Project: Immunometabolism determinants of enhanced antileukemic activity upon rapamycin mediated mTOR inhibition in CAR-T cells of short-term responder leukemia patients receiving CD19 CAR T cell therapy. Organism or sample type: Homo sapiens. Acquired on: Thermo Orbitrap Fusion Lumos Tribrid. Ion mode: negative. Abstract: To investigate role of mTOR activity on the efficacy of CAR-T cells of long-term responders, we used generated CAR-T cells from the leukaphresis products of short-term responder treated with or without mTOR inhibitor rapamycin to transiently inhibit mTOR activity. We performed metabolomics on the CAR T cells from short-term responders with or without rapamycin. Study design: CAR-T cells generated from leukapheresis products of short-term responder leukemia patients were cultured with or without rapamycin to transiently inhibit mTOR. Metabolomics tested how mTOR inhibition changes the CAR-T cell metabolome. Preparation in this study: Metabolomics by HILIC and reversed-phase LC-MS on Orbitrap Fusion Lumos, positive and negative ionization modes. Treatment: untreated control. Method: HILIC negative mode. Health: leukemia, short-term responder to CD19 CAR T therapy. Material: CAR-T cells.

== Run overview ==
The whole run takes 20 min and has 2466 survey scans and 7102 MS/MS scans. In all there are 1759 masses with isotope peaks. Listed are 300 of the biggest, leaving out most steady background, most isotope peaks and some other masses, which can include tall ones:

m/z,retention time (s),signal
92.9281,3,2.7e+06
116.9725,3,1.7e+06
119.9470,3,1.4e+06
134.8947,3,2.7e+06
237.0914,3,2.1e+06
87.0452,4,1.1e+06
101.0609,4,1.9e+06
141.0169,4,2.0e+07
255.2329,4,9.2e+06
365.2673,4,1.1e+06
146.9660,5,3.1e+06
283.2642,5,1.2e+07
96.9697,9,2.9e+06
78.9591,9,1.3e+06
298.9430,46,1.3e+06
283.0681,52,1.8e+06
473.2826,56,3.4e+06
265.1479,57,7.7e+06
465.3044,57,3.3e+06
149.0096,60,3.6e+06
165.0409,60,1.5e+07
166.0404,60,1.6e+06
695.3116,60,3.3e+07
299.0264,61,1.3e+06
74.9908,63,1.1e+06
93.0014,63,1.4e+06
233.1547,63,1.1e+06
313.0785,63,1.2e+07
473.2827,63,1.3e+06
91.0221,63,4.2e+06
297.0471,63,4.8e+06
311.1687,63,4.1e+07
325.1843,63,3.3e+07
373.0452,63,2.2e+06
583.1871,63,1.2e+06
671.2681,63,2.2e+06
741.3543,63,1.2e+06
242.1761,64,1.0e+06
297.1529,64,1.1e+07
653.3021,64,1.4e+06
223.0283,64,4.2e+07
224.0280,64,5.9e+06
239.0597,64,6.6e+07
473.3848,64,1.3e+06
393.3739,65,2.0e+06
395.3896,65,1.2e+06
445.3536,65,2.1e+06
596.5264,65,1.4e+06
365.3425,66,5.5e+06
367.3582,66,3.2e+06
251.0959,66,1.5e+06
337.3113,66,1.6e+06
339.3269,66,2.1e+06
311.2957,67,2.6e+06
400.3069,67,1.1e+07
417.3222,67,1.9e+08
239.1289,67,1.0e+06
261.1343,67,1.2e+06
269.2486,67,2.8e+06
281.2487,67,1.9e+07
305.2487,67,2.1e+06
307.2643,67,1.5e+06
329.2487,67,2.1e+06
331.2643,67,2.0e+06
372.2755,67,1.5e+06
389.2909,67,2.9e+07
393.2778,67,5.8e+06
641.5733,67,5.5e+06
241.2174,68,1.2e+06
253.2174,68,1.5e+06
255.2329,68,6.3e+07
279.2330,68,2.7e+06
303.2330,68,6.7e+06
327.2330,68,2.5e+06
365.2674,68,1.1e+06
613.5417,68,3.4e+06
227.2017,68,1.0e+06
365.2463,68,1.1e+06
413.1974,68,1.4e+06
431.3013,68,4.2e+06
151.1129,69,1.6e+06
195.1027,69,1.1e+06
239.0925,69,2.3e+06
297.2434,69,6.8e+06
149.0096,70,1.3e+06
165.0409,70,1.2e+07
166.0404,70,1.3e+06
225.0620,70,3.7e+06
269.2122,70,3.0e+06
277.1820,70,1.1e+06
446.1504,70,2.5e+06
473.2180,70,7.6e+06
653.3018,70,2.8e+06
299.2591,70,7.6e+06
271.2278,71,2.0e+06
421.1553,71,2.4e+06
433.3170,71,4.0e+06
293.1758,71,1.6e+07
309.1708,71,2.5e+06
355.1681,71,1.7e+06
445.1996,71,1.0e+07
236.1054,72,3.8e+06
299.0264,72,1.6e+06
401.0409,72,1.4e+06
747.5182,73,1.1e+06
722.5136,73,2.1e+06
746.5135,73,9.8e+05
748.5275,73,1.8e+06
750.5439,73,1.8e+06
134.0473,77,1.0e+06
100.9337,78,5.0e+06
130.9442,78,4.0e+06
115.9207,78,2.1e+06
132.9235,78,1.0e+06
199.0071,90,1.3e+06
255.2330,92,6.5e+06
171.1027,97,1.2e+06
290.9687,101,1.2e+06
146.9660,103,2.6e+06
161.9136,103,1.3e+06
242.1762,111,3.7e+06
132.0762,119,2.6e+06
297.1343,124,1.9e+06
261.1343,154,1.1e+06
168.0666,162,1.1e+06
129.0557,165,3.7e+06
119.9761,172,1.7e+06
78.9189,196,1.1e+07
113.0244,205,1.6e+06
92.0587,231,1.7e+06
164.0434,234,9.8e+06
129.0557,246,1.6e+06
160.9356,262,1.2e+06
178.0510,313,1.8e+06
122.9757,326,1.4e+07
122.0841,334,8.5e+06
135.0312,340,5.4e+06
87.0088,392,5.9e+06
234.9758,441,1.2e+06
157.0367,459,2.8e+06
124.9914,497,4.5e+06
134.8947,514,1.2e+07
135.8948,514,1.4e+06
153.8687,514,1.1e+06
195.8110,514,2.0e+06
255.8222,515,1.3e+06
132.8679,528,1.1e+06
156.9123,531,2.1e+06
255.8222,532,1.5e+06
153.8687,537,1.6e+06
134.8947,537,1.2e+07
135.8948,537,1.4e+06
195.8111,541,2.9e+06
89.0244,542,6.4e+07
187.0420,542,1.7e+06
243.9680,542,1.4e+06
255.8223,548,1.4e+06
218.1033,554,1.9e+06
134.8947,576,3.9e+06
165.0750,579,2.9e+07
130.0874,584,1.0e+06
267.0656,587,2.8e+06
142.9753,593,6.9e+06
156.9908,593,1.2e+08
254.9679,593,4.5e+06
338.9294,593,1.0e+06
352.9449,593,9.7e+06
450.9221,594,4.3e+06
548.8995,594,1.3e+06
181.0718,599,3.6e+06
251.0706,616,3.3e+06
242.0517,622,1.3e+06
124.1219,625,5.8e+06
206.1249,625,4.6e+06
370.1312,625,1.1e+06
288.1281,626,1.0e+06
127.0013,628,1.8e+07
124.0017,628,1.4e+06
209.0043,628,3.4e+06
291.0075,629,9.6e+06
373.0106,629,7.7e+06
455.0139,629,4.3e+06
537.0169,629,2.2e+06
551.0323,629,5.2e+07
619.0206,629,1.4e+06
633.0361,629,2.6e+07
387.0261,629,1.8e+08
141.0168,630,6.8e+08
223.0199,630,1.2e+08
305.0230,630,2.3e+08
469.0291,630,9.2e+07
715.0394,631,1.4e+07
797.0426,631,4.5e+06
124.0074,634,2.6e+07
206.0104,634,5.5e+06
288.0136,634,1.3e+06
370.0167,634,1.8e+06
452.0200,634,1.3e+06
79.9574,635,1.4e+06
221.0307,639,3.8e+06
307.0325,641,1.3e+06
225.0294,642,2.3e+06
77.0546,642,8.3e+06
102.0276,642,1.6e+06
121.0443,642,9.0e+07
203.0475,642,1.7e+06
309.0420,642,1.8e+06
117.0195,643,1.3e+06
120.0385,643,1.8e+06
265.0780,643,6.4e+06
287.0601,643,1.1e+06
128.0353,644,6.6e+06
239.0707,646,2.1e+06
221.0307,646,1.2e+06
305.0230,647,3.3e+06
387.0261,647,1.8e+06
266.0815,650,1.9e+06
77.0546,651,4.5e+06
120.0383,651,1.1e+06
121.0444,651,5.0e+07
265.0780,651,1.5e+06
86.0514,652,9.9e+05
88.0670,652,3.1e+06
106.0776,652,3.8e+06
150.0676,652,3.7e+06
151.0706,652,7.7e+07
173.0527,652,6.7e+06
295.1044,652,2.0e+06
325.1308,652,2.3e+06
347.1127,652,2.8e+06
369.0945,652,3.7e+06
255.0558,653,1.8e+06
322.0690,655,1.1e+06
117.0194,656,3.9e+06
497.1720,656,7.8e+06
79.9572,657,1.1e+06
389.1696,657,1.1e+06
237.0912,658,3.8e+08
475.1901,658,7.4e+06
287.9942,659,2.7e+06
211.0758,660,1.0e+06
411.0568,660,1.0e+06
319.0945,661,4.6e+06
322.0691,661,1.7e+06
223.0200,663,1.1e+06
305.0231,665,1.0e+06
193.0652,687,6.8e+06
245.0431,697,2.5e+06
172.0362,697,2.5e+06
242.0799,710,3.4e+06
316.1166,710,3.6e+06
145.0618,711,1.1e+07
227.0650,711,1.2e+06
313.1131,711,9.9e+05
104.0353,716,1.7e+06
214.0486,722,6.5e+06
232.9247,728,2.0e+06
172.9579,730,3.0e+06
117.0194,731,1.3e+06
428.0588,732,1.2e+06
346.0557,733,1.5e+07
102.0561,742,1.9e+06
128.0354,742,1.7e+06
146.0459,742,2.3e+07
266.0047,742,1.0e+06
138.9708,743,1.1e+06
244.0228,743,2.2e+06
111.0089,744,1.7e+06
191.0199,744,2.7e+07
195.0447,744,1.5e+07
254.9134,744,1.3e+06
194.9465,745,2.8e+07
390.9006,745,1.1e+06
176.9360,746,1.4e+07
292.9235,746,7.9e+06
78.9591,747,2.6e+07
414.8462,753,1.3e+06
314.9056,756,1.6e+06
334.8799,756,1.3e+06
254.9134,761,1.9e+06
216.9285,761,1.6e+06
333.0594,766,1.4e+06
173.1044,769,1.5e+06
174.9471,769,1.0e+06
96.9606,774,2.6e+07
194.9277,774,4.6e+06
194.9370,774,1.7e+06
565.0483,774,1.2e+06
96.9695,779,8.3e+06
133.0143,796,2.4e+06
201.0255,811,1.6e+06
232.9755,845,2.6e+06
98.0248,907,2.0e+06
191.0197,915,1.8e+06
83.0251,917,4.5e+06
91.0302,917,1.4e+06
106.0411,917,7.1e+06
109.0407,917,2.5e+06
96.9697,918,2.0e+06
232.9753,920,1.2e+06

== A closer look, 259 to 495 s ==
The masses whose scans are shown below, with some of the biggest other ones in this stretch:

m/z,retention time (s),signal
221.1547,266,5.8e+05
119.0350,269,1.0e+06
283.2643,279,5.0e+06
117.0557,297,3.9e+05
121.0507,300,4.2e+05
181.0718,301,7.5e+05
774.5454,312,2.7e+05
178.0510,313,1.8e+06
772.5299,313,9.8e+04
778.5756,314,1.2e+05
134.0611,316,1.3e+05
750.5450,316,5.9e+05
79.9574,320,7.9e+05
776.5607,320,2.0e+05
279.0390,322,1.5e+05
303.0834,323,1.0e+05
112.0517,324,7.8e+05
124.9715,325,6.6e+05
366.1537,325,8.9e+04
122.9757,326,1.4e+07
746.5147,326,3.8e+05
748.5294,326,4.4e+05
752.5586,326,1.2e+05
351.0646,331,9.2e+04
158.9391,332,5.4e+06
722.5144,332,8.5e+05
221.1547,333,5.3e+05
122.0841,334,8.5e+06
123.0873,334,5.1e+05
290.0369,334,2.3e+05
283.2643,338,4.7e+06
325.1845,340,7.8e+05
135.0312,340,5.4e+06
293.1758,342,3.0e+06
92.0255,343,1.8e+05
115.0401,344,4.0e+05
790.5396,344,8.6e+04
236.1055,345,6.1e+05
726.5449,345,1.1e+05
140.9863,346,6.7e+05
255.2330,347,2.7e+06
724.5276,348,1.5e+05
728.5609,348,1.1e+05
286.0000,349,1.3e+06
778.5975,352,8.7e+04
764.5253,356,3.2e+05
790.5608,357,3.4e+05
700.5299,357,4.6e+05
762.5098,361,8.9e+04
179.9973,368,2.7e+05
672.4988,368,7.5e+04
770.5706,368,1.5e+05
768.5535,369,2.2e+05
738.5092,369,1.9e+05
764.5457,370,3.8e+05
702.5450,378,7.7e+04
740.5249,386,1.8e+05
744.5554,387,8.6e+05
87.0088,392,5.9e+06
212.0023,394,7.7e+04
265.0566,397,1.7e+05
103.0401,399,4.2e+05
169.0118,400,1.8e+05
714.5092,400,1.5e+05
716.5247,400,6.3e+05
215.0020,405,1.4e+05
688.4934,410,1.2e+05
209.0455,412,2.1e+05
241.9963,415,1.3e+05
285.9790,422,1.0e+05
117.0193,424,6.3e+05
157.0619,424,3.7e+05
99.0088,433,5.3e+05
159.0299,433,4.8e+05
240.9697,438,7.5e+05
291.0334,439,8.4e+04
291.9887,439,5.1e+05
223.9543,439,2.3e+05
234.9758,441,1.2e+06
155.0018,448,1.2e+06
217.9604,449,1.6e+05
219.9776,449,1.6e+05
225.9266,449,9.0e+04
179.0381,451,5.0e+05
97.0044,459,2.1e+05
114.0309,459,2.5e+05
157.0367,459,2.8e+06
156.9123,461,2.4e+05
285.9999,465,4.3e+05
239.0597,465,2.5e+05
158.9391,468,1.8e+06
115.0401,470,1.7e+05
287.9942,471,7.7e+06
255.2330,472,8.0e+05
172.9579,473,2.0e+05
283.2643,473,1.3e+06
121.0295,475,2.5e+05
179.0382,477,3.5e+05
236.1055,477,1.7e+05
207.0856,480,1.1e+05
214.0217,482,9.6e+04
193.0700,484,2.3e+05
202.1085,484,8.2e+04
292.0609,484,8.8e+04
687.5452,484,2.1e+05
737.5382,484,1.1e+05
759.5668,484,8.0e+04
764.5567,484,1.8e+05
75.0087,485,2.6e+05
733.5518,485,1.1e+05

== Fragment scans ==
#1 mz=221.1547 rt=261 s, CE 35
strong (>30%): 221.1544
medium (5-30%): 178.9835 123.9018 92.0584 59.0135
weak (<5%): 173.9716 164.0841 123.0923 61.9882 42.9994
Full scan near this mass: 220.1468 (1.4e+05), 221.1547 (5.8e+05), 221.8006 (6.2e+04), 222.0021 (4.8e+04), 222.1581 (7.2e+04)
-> The ion is C14H21O2-.

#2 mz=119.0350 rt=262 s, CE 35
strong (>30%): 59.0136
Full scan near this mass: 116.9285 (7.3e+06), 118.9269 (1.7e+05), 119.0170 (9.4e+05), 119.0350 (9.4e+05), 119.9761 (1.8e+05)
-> Precursor loses C2H4O2 to 59.0136. The ion is C4H7O4-. Another ion of the same compound would help confirm this. Confidence 0.96. The spectrum may be mixed.

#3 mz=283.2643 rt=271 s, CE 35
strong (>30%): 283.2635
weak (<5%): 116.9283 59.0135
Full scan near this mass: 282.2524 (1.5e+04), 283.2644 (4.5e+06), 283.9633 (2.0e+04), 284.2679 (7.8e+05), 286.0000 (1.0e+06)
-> Likely formula C18H36O2 ([M-H]-, ion C18H35O2-). A better scan would help confirm this. Confidence 0.71.
Possible structures for C18H36O2 [M-H]- (probability):
Palmityl acetate, CCCCCCCCCCCCCCCCOC(C)=O (31%)
something else (69%)

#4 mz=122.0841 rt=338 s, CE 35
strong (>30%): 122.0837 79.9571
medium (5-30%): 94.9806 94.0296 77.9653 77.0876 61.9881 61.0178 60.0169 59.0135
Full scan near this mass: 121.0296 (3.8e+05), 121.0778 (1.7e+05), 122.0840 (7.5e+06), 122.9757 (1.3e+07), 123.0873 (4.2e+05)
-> Unassigned.

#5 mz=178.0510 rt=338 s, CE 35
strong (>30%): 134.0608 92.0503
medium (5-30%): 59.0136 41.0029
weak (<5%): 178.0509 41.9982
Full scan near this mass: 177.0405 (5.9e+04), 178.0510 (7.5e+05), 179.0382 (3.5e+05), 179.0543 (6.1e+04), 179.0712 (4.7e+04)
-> Precursor loses CO2 to 134.0608, C3H2O3 to 92.0503. Peaks explained: 134.0608 C8H8NO-, 92.0503 C6H6N-, 59.0136 C2H3O2-, 41.0029 C2HO-. [M-H]- of C9H9NO3; best candidate, uncertain: 4-Acetamidobenzoic acid, CC(=O)Nc1ccc(C(=O)O)cc1. Confidence 0.66. Likely class: Benzene and substituted derivatives.
Possible structures for C9H9NO3 [M-H]- (probability):
4-Acetamidobenzoic acid, CC(=O)Nc1ccc(C(=O)O)cc1 (66%)
N-Acetylanthranilic acid, CC(=O)Nc1ccccc1C(=O)O (6%)
something else (28%)

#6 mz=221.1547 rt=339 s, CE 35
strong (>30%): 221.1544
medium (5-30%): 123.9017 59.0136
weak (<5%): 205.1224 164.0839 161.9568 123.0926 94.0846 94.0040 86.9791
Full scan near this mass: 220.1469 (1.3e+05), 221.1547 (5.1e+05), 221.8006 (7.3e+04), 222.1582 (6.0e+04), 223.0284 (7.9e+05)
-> Assigned ions: 205.1224 C13H17O2-, 59.0136 C2H3O2-. Likely formula C14H22O2 ([M-H]-, ion C14H21O2-).

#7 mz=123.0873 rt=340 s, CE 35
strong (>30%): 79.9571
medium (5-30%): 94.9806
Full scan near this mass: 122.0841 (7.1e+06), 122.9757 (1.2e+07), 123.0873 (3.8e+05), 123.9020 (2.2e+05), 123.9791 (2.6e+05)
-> Likely inorganic or metal-containing ion. Confidence 0.80. The spectrum may be mixed.

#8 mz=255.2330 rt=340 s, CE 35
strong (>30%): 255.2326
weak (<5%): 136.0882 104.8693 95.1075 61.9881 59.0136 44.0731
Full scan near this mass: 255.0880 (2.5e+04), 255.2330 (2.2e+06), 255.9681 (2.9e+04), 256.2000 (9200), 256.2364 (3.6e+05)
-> Tentative composition C16H31O2-.

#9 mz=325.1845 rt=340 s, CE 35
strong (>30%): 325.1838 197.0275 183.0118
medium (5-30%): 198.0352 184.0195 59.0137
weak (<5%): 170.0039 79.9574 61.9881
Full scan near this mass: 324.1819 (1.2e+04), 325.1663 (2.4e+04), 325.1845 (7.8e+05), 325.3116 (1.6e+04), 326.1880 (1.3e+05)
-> [M-H]- of C18H30O3S; a weak lead is 4-dodecan-6-ylbenzenesulfonic acid, CCCCCCC(CCCCC)c1ccc(S(=O)(=O)O)cc1 or something close to it. Confidence 0.52. Likely class: Benzene and substituted derivatives.

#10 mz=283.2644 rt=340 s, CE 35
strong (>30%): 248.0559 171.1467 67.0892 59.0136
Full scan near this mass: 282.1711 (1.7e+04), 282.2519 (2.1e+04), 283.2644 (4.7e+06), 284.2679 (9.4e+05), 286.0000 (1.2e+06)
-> Likely formula C18H36O2 ([M-H]-, ion C18H35O2-). Some main peaks are unassigned, so the spectrum may be mixed.

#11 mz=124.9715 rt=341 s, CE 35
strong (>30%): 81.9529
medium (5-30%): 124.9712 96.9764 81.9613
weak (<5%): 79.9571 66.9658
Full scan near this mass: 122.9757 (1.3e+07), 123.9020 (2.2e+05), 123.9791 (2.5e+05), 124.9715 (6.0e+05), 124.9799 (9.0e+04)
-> Likely inorganic or metal-containing ion. Confidence 0.80.

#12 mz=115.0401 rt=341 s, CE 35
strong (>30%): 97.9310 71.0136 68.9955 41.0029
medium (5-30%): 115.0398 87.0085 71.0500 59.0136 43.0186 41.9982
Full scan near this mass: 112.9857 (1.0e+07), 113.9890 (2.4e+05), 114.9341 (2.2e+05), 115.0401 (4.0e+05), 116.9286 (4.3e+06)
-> Fragments: 87.0085 C3H3O3-, 71.0500 C4H7O-, 71.0136 C3H3O2-, 59.0136 C2H3O2-, 43.0186 C2H3O-, 41.0029 C2HO-. The ion is C5H7O3-. Confidence 0.98. The spectrum may be mixed.

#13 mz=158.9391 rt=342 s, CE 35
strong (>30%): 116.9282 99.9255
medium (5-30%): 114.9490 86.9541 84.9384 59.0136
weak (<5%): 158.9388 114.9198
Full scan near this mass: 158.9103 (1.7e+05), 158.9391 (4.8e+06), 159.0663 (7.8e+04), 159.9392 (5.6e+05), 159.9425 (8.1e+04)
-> Likely inorganic or metal-containing ion. Confidence 0.80.

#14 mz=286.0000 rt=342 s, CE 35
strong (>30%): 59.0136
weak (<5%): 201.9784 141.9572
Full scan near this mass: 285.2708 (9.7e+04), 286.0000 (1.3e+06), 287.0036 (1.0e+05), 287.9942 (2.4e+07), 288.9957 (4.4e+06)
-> By mass alone: 59.0136 C2H3O2-. Formula candidates: C5H10N3O7P2- 0.12.

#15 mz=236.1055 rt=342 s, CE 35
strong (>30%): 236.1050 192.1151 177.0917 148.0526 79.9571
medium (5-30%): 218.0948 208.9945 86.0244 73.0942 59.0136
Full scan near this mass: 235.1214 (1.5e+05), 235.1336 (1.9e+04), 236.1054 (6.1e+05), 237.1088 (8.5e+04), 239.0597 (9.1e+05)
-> Precursor loses CO2 to 192.1151. By mass alone: 86.0244 C3H4NO2-, 59.0136 C2H3O2-. Formula candidates: C9H19NO4P- 0.24.

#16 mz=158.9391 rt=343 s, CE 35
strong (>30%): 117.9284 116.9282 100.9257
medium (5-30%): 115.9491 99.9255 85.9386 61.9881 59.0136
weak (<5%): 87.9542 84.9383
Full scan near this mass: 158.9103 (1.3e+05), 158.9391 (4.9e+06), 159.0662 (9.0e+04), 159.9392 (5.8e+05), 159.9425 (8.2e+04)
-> Likely inorganic or metal-containing ion. Confidence 0.80.

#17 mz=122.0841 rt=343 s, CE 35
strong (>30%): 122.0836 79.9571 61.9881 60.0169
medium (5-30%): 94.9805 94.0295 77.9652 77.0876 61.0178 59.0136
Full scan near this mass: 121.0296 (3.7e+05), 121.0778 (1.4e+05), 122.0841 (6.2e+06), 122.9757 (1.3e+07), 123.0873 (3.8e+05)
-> Unassigned.

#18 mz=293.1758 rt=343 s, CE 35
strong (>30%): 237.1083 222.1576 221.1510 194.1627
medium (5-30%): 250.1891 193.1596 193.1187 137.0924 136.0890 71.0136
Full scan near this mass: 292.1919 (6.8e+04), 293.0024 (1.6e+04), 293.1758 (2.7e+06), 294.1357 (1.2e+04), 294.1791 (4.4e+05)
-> Assigned ions: 193.1596 C13H21O-, 71.0136 C3H3O2-. Tentative composition C17H25O4-. Some main peaks are unassigned, so the spectrum may be mixed.

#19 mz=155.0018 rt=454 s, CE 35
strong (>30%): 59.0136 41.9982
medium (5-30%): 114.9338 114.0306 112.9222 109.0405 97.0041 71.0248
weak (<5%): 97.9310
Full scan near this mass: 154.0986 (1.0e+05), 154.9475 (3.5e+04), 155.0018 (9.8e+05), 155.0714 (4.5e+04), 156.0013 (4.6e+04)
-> By mass alone: 59.0136 C2H3O2-.

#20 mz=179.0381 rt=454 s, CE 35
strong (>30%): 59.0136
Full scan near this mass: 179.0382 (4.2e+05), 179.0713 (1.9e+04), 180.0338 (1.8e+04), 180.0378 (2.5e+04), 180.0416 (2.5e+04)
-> Likely formula C6H12O4S ([M-H]-, ion C6H11O4S-). A better scan would help confirm this. Confidence 0.87.

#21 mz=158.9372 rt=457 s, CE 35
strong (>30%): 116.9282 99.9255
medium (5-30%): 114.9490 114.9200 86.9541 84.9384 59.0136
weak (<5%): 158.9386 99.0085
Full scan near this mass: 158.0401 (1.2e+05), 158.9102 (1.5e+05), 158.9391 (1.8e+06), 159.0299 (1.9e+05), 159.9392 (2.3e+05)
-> Likely inorganic or metal-containing ion. Confidence 0.80.

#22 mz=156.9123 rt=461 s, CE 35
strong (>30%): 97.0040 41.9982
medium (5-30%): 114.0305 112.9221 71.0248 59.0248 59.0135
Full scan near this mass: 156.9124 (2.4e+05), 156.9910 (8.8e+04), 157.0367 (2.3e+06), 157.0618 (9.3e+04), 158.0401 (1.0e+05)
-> No annotation. The spectrum may be mixed.

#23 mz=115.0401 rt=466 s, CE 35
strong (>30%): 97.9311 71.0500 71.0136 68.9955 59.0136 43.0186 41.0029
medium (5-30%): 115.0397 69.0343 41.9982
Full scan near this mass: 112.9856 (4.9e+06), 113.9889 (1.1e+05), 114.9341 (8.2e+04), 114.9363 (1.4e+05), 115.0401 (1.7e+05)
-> Precursor loses CO2 to 71.0500. Assigned ions: 71.0500 C4H7O-, 43.0186 C2H3O-. The ion is C5H7O3-. Confidence 0.98. The spectrum may be mixed.

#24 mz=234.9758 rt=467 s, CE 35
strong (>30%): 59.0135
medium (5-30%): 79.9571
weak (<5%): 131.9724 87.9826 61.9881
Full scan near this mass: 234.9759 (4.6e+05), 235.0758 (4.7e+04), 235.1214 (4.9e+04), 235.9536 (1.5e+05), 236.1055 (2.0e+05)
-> By mass alone: 59.0135 C2H3O2-. Formula candidates: C6H4ClN2O6- 0.21.

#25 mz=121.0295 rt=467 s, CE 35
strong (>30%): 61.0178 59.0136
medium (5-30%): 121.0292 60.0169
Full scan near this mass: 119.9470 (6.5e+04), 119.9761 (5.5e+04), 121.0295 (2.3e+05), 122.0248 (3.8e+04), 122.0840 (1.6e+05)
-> Likely formula C7H6O2 ([M-H]-, ion C7H5O2-).

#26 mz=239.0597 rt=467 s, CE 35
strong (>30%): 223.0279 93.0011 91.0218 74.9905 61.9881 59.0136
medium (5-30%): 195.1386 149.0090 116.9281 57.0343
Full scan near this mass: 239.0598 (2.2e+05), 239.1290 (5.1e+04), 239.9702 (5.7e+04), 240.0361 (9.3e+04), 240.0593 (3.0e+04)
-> Precursor loses C6H10O4 to 93.0011. By mass alone: 59.0136 C2H3O2-, 57.0343 C3H5O-.

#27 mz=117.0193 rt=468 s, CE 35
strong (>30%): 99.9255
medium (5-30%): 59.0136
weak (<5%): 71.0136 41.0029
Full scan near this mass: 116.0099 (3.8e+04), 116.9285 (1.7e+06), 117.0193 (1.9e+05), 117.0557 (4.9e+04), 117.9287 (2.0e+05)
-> The ion is C4H5O4-. Some main peaks are unassigned, so the spectrum may be mixed. The spectrum may be mixed.

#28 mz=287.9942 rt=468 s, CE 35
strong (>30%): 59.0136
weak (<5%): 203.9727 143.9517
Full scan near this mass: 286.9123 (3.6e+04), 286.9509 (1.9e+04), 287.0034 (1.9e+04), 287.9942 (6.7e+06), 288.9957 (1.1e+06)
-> By mass alone: 59.0136 C2H3O2-. Formula candidates: C8H8N3O5P2- 0.23.

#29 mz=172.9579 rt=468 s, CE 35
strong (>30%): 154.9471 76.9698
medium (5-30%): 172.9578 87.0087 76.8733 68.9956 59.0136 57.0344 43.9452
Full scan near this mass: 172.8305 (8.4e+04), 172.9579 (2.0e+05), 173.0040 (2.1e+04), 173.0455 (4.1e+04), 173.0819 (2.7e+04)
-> Likely inorganic or metal-containing ion. Confidence 0.80.

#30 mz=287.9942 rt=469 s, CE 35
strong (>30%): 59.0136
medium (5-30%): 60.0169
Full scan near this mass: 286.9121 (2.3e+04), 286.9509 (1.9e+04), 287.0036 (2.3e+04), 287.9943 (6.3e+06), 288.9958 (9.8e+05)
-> By mass alone: 59.0136 C2H3O2-. Formula candidates: C8H8N3O5P2- 0.17.

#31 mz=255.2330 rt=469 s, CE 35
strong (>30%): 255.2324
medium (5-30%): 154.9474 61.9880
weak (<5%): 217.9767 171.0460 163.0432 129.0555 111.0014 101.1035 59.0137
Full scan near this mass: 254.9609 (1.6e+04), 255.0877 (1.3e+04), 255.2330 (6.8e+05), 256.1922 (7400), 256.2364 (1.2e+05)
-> Tentative composition C16H31O2-.

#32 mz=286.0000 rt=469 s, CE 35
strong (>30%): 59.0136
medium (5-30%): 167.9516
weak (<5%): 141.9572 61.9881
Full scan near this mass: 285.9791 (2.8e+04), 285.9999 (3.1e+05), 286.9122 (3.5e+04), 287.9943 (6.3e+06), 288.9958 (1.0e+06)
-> By mass alone: 59.0136 C2H3O2-. Formula candidates: C5H10N3O7P2- 0.19; C6H10ClN3O6P- 0.15.

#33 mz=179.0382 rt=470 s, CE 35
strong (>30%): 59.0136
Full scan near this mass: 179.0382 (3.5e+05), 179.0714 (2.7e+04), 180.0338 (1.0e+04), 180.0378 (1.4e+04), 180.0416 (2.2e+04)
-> Likely formula C6H12O4S ([M-H]-, ion C6H11O4S-). A better scan would help confirm this. Confidence 0.86.

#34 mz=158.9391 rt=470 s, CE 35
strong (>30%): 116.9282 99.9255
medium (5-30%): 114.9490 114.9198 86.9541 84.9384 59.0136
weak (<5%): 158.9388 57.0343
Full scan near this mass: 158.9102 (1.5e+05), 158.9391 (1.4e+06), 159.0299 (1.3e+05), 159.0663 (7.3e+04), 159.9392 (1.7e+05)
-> Likely inorganic or metal-containing ion. Confidence 0.80.

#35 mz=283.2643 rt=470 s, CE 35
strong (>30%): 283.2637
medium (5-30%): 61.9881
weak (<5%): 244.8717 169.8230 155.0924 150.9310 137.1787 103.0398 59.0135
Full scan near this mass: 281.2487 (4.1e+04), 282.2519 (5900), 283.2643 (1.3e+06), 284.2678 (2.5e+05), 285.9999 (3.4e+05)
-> The ion is C18H35O2-.

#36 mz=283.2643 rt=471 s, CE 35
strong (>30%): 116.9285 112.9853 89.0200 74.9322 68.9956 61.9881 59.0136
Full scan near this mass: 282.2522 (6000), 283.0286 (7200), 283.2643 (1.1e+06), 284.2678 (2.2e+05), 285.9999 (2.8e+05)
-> Tentative composition C18H35O2-. Some main peaks are unassigned, so the spectrum may be mixed.

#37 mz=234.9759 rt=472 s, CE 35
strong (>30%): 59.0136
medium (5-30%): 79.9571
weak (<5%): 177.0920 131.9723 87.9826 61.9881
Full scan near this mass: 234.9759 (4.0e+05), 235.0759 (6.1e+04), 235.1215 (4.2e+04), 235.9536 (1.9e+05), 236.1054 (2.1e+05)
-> By mass alone: 59.0136 C2H3O2-. Formula candidates: C6H4ClN2O6- 0.21.

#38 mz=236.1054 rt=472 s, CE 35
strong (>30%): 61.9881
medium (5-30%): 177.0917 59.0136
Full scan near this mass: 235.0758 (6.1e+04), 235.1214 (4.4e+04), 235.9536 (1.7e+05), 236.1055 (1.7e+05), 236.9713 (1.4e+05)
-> By mass alone: 59.0136 C2H3O2-. Formula candidates: C9H19NO4P- 0.19. The spectrum may be mixed.

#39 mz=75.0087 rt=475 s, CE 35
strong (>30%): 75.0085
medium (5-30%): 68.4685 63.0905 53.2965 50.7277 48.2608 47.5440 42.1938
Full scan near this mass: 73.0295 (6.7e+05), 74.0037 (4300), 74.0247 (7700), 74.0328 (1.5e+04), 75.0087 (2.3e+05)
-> The ion is C2H3O3-. A better scan would help confirm this.

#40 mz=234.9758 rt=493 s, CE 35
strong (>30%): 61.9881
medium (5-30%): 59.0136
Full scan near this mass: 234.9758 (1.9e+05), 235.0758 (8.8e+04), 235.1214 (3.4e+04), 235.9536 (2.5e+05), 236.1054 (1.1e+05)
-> By mass alone: 59.0136 C2H3O2-. Formula candidates: C6H4ClN2O6- 0.25.

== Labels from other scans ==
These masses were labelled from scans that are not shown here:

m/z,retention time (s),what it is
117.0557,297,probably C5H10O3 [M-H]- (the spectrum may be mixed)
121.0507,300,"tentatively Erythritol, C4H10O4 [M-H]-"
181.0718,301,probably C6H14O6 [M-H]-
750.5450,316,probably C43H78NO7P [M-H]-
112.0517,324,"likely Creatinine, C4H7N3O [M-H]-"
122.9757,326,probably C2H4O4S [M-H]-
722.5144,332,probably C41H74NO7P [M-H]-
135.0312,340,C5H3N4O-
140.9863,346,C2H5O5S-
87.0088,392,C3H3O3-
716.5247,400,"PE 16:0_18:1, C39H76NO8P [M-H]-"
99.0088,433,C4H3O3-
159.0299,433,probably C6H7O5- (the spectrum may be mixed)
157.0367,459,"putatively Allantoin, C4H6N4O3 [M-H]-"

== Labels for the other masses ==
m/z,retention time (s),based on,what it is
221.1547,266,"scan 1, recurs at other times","probably C14H21O2- (perhaps background, or a peak's tail)"
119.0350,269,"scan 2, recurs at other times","probably C4H7O4- (the spectrum may be mixed) (perhaps background, or a peak's tail)"
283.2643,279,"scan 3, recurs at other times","probably C18H36O2 [M-H]- (perhaps background, or a peak's tail)"
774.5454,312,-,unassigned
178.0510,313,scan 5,"tentatively 4-Acetamidobenzoic acid, C9H9NO3 [M-H]-"
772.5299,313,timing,probably [M+Na-2H]- of the molecule that gives 750.5450 (C43H78NO7P)
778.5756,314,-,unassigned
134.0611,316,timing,probably an in-source fragment of the molecule that gives 178.0510 (tentatively 4-Acetamidobenzoic acid)
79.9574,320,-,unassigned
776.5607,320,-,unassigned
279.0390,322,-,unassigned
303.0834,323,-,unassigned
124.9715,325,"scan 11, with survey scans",probably an isotope peak of 122.9757
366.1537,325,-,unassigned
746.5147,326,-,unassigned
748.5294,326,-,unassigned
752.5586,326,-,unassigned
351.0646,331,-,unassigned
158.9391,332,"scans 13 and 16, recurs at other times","probably an inorganic or metal-containing ion (perhaps background, or a peak's tail)"
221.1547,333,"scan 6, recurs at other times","probably C14H22O2 [M-H]- (perhaps background, or a peak's tail)"
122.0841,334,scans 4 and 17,unassigned
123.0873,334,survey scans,probably an isotope peak of 122.0841
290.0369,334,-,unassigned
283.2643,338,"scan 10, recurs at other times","probably C18H36O2 [M-H]- (the spectrum may be mixed) (perhaps background, or a peak's tail)"
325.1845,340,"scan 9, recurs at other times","tentatively 4-dodecan-6-ylbenzenesulfonic acid or an isomer, C18H30O3S [M-H]-, usually a lab contaminant (perhaps background, or a peak's tail)"
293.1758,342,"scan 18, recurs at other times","tentatively C17H25O4- (the spectrum may be mixed) (perhaps background, or a peak's tail)"
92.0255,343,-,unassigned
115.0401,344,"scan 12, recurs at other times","C5H7O3- (the spectrum may be mixed) (perhaps background, or a peak's tail)"
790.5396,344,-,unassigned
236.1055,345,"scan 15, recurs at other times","unassigned (perhaps background, or a peak's tail)"
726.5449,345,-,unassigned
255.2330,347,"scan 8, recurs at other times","tentatively C16H31O2- (perhaps background, or a peak's tail)"
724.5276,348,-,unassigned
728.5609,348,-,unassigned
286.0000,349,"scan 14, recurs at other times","unassigned (perhaps background, or a peak's tail)"
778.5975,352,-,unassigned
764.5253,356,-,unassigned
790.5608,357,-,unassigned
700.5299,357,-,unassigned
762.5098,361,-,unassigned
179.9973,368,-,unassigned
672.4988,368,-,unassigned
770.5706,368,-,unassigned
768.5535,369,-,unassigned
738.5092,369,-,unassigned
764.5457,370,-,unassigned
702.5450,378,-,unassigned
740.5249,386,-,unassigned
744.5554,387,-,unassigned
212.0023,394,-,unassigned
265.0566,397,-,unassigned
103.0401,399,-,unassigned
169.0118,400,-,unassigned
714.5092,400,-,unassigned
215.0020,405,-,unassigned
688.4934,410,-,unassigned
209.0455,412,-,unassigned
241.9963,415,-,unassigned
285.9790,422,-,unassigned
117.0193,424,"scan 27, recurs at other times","probably C4H5O4- (the spectrum may be mixed) (perhaps background, or a peak's tail)"
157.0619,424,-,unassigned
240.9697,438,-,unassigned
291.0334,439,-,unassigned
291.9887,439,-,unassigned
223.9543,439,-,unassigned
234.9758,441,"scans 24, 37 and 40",unassigned
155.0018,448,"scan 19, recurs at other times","unassigned (perhaps background, or a peak's tail)"
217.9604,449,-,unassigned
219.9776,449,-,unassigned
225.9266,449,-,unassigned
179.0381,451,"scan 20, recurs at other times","probably C6H12O4S [M-H]- (perhaps background, or a peak's tail)"
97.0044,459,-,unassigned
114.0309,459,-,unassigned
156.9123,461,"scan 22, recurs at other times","unassigned (perhaps background, or a peak's tail)"
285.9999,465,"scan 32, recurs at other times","unassigned (perhaps background, or a peak's tail)"
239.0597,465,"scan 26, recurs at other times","unassigned (perhaps background, or a peak's tail)"
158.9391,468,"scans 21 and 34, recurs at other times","probably an inorganic or metal-containing ion (perhaps background, or a peak's tail)"
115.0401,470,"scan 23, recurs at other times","C5H7O3- (the spectrum may be mixed) (perhaps background, or a peak's tail)"
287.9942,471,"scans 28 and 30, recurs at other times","unassigned (perhaps background, or a peak's tail)"
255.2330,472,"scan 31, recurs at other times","tentatively C16H31O2- (perhaps background, or a peak's tail)"
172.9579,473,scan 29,probably an inorganic or metal-containing ion
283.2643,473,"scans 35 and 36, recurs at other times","probably C18H35O2- (perhaps background, or a peak's tail)"
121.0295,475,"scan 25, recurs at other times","probably C7H6O2 [M-H]- (perhaps background, or a peak's tail)"
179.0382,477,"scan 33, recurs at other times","probably C6H12O4S [M-H]- (perhaps background, or a peak's tail)"
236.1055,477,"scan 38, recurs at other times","unassigned (perhaps background, or a peak's tail)"
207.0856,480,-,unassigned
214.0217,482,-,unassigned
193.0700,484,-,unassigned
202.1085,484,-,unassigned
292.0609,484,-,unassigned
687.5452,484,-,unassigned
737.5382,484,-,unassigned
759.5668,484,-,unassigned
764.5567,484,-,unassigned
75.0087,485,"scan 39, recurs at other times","probably C2H3O3- (perhaps background, or a peak's tail)"
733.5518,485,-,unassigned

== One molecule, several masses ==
- At 313 s, 2 masses probably come from one molecule, tentatively 4-Acetamidobenzoic acid (C9H9NO3): 178.0510 [M-H]- and 134.0611 fragment.
- At 316 s, 2 masses probably come from one molecule, C43H78NO7P: 750.5450 [M-H]- and 772.5299 [M+Na-2H]-.